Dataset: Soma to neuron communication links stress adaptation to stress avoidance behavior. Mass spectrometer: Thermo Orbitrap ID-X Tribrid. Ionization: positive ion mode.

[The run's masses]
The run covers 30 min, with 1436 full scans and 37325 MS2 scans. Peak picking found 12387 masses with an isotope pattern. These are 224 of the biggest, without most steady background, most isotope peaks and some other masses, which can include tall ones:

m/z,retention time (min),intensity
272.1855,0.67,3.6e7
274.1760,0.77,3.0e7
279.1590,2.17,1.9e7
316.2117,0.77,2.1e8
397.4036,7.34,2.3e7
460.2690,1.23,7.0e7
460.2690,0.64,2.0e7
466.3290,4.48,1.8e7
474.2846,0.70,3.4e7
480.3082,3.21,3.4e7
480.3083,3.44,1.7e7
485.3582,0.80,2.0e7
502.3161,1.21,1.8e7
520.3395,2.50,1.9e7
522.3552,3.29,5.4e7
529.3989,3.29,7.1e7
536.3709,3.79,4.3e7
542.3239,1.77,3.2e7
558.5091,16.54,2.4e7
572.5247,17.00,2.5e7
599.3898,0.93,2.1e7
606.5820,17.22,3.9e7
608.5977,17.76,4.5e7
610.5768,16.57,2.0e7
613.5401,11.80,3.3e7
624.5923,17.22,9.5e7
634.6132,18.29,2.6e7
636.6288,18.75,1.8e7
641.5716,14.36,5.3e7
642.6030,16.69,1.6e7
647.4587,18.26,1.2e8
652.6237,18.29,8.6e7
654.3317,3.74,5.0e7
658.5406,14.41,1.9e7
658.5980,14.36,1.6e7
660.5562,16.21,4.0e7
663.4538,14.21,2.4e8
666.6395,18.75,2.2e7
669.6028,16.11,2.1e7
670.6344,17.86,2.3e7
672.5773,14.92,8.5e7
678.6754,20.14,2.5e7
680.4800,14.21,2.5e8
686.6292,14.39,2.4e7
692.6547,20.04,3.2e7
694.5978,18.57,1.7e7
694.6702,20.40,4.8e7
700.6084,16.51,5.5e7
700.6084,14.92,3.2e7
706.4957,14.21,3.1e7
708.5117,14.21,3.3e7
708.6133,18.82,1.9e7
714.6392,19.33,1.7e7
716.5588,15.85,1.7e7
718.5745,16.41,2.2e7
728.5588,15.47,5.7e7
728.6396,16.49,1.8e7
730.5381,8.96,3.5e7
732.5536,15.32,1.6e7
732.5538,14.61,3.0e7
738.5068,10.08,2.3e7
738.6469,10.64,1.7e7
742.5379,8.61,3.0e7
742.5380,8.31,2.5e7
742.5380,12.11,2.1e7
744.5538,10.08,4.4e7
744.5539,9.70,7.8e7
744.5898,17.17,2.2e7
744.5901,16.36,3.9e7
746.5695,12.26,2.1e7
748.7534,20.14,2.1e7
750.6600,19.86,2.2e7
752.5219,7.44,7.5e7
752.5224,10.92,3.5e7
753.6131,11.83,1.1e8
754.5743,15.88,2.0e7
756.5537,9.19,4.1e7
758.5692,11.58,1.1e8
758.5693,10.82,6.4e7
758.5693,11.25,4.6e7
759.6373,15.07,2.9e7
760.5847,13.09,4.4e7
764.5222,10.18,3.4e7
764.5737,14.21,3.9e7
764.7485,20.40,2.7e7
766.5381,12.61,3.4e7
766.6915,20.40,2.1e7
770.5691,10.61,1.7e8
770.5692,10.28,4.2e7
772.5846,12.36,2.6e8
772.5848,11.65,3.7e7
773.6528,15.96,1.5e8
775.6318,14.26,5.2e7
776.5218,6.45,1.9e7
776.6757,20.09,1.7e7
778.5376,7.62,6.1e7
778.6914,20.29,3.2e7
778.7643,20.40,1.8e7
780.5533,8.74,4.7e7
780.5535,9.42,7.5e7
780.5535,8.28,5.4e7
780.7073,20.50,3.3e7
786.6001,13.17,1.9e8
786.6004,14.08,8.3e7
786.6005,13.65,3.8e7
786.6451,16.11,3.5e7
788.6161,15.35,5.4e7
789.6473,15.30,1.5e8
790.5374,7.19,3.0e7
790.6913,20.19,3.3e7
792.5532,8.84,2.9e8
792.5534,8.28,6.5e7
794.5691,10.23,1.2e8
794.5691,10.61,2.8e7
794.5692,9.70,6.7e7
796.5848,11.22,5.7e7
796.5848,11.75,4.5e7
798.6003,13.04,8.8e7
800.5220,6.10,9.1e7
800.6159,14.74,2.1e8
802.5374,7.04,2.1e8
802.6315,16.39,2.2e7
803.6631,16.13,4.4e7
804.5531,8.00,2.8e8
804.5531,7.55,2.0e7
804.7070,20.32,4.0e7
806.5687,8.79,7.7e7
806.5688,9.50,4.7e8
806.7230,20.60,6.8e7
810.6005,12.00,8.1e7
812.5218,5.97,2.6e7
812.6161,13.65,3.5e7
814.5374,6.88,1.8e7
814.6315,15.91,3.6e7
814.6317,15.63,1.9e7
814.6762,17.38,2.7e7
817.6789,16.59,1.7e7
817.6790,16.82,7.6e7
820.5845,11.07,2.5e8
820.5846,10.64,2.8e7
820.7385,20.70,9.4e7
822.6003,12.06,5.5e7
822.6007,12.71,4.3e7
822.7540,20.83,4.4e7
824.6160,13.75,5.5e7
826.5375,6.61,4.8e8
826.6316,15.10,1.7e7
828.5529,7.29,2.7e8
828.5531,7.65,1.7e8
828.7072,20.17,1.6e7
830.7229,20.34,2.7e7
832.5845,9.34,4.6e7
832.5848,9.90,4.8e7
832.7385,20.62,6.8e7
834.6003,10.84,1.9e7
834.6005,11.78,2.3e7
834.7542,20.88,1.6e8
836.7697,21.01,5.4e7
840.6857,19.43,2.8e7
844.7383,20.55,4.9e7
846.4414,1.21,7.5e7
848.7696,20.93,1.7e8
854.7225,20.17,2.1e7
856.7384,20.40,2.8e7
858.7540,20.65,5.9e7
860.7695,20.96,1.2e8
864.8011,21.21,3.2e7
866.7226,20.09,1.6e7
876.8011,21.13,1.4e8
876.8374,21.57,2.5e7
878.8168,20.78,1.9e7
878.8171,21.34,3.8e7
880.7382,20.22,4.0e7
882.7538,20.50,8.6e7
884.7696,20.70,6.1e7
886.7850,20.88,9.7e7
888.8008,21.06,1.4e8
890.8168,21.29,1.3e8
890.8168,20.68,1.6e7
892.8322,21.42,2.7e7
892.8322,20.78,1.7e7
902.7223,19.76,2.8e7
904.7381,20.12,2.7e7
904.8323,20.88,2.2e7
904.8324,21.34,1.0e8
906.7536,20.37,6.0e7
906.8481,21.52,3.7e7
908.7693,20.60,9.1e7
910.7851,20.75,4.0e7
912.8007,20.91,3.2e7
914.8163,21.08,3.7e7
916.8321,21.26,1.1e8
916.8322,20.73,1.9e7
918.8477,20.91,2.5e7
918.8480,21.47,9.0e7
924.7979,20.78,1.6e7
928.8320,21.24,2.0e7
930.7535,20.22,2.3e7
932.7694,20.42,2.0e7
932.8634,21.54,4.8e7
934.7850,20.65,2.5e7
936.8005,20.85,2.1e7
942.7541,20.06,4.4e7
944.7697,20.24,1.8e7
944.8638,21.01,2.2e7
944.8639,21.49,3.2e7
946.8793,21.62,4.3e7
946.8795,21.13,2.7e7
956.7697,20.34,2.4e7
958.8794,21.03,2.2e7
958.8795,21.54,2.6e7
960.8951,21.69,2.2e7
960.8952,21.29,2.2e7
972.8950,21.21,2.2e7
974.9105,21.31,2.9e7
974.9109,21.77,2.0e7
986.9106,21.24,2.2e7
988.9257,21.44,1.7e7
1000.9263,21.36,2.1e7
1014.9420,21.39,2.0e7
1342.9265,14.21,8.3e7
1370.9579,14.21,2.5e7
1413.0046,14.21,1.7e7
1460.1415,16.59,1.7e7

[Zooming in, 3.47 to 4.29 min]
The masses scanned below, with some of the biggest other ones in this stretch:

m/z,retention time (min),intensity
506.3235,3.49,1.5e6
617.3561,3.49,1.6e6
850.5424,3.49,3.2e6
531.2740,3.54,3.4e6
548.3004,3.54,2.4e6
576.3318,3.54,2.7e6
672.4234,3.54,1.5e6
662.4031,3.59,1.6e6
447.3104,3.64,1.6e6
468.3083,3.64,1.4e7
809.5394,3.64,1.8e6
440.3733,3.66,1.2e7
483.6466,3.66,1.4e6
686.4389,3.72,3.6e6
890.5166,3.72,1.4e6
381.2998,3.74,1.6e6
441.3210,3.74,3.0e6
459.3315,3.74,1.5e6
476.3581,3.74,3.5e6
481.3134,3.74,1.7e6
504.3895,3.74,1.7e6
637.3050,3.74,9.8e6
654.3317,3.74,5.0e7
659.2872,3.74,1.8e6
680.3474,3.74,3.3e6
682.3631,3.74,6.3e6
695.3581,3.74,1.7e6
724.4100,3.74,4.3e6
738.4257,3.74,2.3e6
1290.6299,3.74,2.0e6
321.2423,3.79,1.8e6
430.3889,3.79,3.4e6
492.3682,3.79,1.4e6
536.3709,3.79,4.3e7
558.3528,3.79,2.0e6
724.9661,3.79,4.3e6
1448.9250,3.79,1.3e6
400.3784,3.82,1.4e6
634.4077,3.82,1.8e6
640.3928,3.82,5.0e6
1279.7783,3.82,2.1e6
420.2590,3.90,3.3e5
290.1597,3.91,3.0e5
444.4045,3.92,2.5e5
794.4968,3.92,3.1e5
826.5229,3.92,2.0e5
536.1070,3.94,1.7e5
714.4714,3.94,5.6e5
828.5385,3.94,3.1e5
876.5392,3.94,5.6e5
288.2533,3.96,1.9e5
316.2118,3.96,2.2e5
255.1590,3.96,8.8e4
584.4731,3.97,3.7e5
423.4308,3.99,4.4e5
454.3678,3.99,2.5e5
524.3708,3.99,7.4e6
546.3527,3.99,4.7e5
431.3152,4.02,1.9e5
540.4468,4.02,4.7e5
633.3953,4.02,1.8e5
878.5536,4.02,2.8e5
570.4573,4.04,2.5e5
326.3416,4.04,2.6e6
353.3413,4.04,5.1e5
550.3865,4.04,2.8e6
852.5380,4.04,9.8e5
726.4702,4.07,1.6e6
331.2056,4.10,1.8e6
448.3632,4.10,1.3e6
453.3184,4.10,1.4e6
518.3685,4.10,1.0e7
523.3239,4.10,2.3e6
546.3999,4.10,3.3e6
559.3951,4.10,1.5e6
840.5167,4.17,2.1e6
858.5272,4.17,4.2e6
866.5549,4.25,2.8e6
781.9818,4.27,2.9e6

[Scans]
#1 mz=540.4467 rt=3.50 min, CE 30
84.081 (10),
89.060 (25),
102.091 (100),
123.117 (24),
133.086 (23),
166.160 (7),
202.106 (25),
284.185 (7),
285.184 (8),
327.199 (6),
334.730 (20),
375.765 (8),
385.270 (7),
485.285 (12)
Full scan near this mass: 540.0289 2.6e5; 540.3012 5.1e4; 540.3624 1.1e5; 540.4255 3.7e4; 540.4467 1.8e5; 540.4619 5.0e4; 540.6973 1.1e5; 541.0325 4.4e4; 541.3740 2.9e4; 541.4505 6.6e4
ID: The ion is C28H62NO8+. Class: Organooxygen compounds. This scan alone may not settle the call. The spectrum may be mixed.

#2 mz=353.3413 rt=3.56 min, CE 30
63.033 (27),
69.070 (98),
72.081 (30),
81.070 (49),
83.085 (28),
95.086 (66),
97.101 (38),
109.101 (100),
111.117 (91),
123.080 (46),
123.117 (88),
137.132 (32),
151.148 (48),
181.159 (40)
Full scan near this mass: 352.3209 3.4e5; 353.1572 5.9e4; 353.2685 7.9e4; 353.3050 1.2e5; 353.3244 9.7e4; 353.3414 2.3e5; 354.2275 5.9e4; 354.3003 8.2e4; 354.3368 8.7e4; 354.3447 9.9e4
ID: Likely formula C23H44O2 ([M+H]+, ion C23H45O2+). The spectrum may be mixed.

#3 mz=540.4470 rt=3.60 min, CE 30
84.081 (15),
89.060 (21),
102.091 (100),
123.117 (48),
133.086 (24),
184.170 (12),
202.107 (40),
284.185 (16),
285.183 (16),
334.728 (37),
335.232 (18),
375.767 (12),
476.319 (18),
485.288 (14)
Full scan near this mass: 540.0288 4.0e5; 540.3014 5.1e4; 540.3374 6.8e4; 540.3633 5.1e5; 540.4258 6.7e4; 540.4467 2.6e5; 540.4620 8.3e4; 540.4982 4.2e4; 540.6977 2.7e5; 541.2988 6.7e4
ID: The ion is C28H62NO8+. Class: Organooxygen compounds. This scan alone may not settle the call. The spectrum may be mixed.

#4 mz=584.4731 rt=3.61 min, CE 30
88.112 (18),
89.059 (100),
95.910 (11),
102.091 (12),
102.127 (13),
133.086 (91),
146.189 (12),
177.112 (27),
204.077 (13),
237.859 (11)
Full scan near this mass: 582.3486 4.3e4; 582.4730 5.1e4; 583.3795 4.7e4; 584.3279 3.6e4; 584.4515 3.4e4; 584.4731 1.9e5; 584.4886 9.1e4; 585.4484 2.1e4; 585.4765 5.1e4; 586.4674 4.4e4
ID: Tentatively CCCCCCCCCCCCCCOCCOCCOCCOCCOCCOCCOCCOCCO or a related isomer (C30H62O9, [M+NH4]+).

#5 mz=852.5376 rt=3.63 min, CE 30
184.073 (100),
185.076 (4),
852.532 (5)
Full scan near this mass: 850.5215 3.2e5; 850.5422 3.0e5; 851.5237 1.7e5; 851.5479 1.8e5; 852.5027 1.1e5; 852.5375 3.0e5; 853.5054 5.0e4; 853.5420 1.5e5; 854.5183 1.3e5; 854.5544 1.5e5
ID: Ion formula probably C46H79NO11P+.

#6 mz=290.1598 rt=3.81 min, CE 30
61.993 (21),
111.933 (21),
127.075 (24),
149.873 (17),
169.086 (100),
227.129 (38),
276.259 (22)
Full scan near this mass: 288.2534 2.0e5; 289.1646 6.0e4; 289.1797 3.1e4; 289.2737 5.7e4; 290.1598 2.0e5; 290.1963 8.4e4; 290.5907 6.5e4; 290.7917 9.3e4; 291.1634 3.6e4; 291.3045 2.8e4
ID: The ion is C13H24NO6+. This scan alone may not settle the call. The spectrum may be mixed.
Chance of each structure for C13H23NO6 [M+H]+: diethyl 2-[(2S)-4-methyl-1-nitropentan-2-yl]propanedioate, CCOC(=O)C(C(=O)OCC)C(CC(C)C)C[N+](=O)[O-] (0.21); something else (0.79)

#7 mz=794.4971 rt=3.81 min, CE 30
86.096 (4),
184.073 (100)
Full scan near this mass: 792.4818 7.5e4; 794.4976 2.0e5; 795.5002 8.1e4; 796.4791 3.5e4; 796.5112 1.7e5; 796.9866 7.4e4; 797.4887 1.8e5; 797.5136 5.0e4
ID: Likely the lipid PS 37:6 (C43H72NO10P, [M+H]+).

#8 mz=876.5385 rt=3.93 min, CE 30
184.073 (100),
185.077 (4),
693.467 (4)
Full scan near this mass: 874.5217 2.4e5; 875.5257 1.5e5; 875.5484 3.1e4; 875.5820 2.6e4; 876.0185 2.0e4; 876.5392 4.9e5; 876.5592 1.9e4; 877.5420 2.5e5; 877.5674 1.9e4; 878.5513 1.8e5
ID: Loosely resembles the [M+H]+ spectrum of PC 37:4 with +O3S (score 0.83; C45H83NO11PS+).

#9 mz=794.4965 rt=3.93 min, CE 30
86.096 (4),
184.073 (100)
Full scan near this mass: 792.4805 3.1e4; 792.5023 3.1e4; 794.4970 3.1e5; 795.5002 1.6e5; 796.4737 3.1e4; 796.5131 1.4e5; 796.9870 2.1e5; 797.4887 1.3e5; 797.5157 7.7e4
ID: Likely the lipid PS 37:6 (C43H72NO10P, [M+H]+).

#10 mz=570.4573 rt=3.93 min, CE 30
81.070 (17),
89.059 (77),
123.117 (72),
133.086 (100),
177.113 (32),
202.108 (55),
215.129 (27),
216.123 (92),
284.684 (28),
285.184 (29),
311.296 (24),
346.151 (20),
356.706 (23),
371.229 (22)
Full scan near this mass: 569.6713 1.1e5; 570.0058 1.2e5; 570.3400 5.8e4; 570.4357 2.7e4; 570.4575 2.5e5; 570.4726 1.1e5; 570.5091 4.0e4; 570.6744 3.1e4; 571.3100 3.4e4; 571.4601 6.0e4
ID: The ion is C29H64NO9+. Class: Organooxygen compounds. This scan alone may not settle the call. The spectrum may be mixed.

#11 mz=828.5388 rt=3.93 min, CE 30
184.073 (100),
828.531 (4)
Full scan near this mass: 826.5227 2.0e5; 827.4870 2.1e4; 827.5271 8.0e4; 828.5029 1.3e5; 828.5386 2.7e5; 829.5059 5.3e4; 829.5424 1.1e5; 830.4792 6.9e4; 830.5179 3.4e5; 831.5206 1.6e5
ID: Tentatively CCCCCC=CCC1C(=CC2OC2CCCC(=O)OC(COC(=O)CCCCCCCCCCCCCCC)COP(=O)([O-])OCC[N+](C)(C)C)C(=O)CC1O or a related isomer (C44H78NO11P, [M+H]+). Class: Glycerophospholipids.
Chance of each structure for C44H78NO11P [M+H]+: CCCCCC=CCC1C(=CC2OC2CCCC(=O)OC(COC(=O)CCCCCCCCCCCCCCC)COP(=O)([O-])OCC[N+](C)(C)C)C(=O)CC1O (0.41); CCCCCCC=CCCCCCCCC(=O)OCC(COP(=O)([O-])OCC[N+](C)(C)C)OC(=O)CCCC=CCC1C(=O)CC(O)C1C=CC(O)CCCCC (0.03); something else (0.56)

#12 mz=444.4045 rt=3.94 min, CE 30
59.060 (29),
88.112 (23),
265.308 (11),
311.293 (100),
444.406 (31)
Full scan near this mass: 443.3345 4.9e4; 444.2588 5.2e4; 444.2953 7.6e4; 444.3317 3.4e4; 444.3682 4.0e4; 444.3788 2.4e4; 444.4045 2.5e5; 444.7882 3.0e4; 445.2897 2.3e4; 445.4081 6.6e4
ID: Ion formula probably C26H54NO4+. The spectrum may be mixed.
Chance of each structure for C26H54NO4 [M]+: ethyl-bis(2-hydroxyethyl)-(2-octadecanoyloxyethyl)azanium, CCCCCCCCCCCCCCCCCC(=O)OCC[N+](CC)(CCO)CCO (0.06); CCCCCCCCCCCCCCCCCC(=O)OCC[N+](C)(C)CCOCCO (in silico) (0.04); something else (0.90)

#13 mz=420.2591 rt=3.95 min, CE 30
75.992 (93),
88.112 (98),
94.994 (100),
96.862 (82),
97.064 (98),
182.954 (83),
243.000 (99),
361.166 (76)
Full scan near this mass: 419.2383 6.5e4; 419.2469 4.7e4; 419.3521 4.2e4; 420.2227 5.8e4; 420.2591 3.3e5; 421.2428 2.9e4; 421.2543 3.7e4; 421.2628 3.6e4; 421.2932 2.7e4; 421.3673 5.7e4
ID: Ion formula probably C20H38NO8+. This scan alone may not settle the call. Much of the strong signal is not assigned to this ion.

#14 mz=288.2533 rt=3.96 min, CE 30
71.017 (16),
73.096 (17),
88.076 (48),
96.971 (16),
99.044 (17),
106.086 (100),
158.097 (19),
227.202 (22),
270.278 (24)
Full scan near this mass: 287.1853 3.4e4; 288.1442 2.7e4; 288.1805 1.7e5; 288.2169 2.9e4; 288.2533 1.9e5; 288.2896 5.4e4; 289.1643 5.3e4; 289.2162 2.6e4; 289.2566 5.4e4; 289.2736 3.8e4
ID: Tentatively Lauryl diethanolamide, CCCCCCCCCCCC(=O)N(CCO)CCO or a related isomer (C16H33NO3, [M+H]+). This scan alone may not settle the call. The spectrum may be mixed.
Chance of each structure for C16H33NO3 [M+H]+: Lauryl diethanolamide, CCCCCCCCCCCC(=O)N(CCO)CCO (0.29); something else (0.71)

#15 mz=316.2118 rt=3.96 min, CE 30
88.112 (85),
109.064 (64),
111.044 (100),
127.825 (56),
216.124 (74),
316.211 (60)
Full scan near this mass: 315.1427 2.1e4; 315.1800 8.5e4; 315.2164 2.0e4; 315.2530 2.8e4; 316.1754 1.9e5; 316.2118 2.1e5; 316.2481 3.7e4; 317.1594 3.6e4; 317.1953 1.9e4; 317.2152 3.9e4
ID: The ion is C16H30NO5+. This scan alone may not settle the call. The spectrum may be mixed.

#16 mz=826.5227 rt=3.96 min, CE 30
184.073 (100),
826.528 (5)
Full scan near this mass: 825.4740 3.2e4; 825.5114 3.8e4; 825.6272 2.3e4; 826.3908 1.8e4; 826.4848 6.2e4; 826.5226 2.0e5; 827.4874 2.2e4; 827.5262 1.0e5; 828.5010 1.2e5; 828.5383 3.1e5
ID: Ion formula probably C44H77NO11P+. This scan alone may not settle the call.

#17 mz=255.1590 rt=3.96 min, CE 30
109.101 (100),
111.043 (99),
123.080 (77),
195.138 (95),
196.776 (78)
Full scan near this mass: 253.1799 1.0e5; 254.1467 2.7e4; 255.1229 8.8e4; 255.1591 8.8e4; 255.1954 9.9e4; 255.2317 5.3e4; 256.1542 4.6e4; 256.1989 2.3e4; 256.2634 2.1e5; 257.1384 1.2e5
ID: Ion formula probably C14H23O4+. The spectrum may be mixed.

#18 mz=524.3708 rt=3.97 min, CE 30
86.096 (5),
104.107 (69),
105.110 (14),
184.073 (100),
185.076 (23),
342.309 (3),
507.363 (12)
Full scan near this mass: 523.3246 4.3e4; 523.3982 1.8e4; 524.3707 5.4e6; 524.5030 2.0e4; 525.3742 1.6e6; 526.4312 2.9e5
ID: [M+H]+ of LPC 18:0, C26H54NO7P (rule-based lipid annotation).

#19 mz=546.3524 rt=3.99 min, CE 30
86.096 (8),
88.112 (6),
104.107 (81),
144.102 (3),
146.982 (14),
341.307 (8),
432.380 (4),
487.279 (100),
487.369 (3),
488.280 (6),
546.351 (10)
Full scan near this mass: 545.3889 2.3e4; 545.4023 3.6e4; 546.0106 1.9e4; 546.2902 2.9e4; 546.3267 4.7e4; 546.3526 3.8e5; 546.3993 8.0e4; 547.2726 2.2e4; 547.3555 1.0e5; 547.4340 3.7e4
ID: Comes out with scan 18, and together they fit one molecule, C26H54NO7P, as [M+H]+ there and [M+Na]+ here. [M+Na]+ of LPC 18:0, C26H54NO7P; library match, given at the level the spectrum supports. The spectrum gives chain length, not branching or attachment site.

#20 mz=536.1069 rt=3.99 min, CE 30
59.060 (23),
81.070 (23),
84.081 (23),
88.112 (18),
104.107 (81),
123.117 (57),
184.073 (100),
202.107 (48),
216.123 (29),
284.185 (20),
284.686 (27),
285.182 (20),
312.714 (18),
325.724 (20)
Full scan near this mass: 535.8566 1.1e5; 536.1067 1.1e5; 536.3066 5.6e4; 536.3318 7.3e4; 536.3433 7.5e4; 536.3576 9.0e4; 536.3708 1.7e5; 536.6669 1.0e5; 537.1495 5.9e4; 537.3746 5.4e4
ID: By mass alone: 123.117 C9H15+, 104.107 C5H14NO+, 84.081 C5H10N+, 81.070 C6H9+, 59.060 C2H7N2+. The spectrum may be mixed.

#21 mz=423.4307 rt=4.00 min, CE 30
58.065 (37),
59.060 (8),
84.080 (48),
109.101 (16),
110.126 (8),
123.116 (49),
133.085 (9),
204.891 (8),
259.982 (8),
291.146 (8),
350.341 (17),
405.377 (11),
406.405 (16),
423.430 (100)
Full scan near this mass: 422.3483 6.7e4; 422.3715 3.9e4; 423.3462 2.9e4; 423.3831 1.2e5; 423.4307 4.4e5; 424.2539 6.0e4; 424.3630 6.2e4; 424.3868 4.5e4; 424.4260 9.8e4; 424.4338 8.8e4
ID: Ion formula probably C27H55N2O+.
Chance of each structure for C27H54N2O [M+H]+: N-(2,2,6,6-tetramethylpiperidin-4-yl)octadecanamide, CCCCCCCCCCCCCCCCCC(=O)NC1CC(C)(C)NC(C)(C)C1 (0.40); something else (0.60)

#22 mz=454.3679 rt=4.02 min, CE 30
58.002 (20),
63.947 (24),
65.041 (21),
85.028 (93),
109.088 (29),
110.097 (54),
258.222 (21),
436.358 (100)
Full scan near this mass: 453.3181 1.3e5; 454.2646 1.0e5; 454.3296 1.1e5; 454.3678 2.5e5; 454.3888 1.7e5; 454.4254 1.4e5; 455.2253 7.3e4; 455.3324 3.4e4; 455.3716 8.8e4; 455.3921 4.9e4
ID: Formula candidates: C30H48NO2+, score 0.94. The first would be C30H47NO2 as [M+H]+. Losses from the precursor: H2O to 436.358. By mass alone: 110.097 C7H12N+, 85.028 C4H5O2+. The spectrum may be mixed.

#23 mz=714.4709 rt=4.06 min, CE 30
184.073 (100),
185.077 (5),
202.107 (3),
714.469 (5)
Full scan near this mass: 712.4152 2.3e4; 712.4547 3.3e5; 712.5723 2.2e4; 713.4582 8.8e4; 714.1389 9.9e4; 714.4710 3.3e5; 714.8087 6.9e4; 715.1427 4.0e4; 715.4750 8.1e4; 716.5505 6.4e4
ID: Ion formula probably C38H69NO9P+. Class: Glycerophospholipids. This scan alone may not settle the call.

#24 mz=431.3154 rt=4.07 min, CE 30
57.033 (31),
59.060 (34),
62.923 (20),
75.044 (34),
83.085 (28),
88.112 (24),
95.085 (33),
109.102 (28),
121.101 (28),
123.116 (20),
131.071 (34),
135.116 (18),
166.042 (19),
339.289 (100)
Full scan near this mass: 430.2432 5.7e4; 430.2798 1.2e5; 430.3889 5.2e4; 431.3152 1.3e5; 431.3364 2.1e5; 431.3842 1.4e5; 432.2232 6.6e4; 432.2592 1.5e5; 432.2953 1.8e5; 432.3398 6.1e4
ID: By mass alone: 95.085 C7H11+, 83.085 C6H11+, 75.044 C3H7O2+, 59.060 C2H7N2+, 57.033 C3H5O+. The spectrum may be mixed.

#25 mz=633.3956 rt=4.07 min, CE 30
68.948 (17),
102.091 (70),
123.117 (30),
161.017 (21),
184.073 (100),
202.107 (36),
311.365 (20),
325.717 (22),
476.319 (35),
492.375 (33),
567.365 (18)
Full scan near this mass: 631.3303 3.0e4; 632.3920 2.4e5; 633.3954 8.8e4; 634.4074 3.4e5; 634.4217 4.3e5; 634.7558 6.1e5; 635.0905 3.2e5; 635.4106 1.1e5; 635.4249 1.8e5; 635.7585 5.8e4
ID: Losses from the precursor: C2H8NO4P to 492.375. By mass alone: 123.117 C9H15+, 102.091 C5H12NO+.

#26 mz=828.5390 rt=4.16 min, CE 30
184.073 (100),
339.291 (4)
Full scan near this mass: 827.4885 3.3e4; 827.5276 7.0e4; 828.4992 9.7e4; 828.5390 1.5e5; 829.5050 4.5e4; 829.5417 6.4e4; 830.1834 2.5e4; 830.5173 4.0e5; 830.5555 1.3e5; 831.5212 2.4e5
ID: Tentatively CCCCCC=CCC1C(=CC2OC2CCCC(=O)OC(COC(=O)CCCCCCCCCCCCCCC)COP(=O)([O-])OCC[N+](C)(C)C)C(=O)CC1O or a related isomer (C44H78NO11P, [M+H]+). Class: Glycerophospholipids.
Chance of each structure for C44H78NO11P [M+H]+: CCCCCC=CCC1C(=CC2OC2CCCC(=O)OC(COC(=O)CCCCCCCCCCCCCCC)COP(=O)([O-])OCC[N+](C)(C)C)C(=O)CC1O (0.41); CCCCCCC=CCCCCCCCC(=O)OCC(COP(=O)([O-])OCC[N+](C)(C)C)OC(=O)CCCC=CCC1C(=O)CC(O)C1C=CC(O)CCCCC (0.03); something else (0.56)

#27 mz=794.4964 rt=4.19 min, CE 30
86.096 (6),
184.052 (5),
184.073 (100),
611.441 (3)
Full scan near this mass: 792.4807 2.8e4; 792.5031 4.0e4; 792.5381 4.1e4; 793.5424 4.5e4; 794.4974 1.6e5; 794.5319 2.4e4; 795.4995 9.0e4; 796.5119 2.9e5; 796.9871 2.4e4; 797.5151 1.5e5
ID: Likely the lipid PS 37:6 (C43H72NO10P, [M+H]+).

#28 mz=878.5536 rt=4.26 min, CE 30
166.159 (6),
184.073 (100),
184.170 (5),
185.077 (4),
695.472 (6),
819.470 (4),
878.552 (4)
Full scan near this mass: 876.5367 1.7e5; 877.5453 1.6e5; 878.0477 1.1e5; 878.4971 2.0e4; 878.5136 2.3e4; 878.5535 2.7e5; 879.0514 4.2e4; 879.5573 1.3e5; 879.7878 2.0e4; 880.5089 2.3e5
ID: Ion formula probably C48H81NO11P+.

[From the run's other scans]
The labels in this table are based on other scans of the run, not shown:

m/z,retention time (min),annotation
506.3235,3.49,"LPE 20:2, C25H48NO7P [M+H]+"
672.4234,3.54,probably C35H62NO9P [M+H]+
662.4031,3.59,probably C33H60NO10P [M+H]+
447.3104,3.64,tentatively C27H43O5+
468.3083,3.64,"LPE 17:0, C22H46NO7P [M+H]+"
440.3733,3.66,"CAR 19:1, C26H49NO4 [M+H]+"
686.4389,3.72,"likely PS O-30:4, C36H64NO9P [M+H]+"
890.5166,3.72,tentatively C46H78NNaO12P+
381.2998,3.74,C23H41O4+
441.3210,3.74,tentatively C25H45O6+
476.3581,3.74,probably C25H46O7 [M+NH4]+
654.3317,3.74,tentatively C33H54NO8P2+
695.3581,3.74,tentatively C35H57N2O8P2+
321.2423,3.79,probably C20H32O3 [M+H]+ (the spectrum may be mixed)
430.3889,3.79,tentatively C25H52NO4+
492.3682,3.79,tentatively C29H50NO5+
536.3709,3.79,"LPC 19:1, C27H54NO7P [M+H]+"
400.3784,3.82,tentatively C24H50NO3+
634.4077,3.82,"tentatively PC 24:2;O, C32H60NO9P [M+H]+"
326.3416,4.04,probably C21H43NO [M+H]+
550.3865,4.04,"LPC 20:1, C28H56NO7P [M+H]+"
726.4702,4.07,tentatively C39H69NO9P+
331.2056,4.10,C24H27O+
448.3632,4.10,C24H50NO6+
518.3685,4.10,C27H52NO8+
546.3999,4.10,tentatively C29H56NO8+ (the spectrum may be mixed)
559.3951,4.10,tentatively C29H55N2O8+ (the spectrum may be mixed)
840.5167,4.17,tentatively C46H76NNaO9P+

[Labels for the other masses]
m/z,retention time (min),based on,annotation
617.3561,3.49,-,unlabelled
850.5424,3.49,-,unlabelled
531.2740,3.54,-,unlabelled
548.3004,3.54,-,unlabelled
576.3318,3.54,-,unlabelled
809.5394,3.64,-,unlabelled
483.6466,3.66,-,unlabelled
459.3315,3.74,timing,probably [M+H]+ of the molecule that gives 476.3581 (C25H46O7)
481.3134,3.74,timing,probably [M+Na]+ of the molecule that gives 476.3581 (C25H46O7)
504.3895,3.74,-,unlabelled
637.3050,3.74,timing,probably [M+H]+ of the molecule that gives 654.3317 (tentatively C33H50O8P2)
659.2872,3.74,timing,probably [M+Na]+ of the molecule that gives 654.3317 (tentatively C33H50O8P2)
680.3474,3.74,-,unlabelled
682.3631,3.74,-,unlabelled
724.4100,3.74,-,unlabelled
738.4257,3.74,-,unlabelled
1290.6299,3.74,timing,probably [2M+NH4]+ of the molecule that gives 654.3317 (tentatively C33H50O8P2)
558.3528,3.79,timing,probably [M+Na]+ of the molecule that gives 536.3709 (LPC 19:1)
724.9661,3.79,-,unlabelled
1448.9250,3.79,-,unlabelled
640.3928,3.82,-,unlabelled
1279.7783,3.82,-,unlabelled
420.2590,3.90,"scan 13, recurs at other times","tentatively C20H38NO8+ (the spectrum may be mixed) (perhaps background, or a peak's tail)"
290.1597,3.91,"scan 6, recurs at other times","probably C13H24NO6+ (the spectrum may be mixed) (perhaps background, or a peak's tail)"
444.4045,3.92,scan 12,tentatively C26H54NO4+ (the spectrum may be mixed)
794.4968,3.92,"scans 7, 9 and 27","likely PS 37:6, C43H72NO10P [M+H]+"
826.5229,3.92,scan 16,tentatively C44H77NO11P+
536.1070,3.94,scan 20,unlabelled
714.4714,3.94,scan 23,tentatively C38H69NO9P+
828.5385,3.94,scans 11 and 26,"tentatively CCCCCC=CCC1C(=CC2OC2CCCC(=O)OC(COC(=O)CCCCCCCCCCCCCCC)COP(=O)([O-])OCC[N+](C)(C)C)C(=O)CC1O or an isomer, C44H78NO11P [M+H]+"
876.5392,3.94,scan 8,unlabelled
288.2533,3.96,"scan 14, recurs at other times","tentatively Lauryl diethanolamide or an isomer, C16H33NO3 [M+H]+ (the spectrum may be mixed), usually a lab contaminant (perhaps background, or a peak's tail)"
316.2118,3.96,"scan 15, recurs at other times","probably C16H30NO5+ (the spectrum may be mixed) (perhaps background, or a peak's tail)"
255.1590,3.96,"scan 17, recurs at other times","tentatively C14H23O4+ (the spectrum may be mixed) (perhaps background, or a peak's tail)"
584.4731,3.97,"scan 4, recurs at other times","tentatively CCCCCCCCCCCCCCOCCOCCOCCOCCOCCOCCOCCOCCO or an isomer, C30H62O9 [M+NH4]+, usually a lab contaminant (perhaps background, or a peak's tail)"
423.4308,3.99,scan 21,tentatively C27H55N2O+
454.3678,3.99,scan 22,unlabelled
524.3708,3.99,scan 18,"LPC 18:0, C26H54NO7P [M+H]+"
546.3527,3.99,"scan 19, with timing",probably [M+Na]+ of the molecule that gives 524.3708 (LPC 18:0)
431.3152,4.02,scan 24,unlabelled
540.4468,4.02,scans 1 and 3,probably C28H62NO8+ (the spectrum may be mixed)
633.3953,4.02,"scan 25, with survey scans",probably an isotope peak of 632.3918
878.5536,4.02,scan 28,tentatively C48H81NO11P+
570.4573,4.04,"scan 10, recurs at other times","probably C29H64NO9+ (the spectrum may be mixed) (perhaps background, or a peak's tail)"
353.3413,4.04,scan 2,probably C23H44O2 [M+H]+ (the spectrum may be mixed)
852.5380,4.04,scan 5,tentatively C46H79NO11P+
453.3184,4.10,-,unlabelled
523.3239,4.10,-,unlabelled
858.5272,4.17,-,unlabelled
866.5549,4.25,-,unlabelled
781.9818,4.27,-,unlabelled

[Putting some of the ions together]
- At 3.74 min, 3 masses probably come from one molecule, C25H46O7: 476.3581 [M+NH4]+, 459.3315 [M+H]+ and 481.3134 [M+Na]+.
- At 3.74 min, 4 masses probably come from one molecule, C33H50O8P2: 654.3317 [M+NH4]+, 637.3050 [M+H]+, 659.2872 [M+Na]+ and 1290.6299 [2M+NH4]+.
- At 3.79 min, 2 masses probably come from one molecule, LPC 19:1 (C27H54NO7P): 536.3709 [M+H]+ and 558.3528 [M+Na]+.
- At 3.99 min, 2 masses probably come from one molecule, LPC 18:0 (C26H54NO7P): 524.3708 [M+H]+ and 546.3527 [M+Na]+.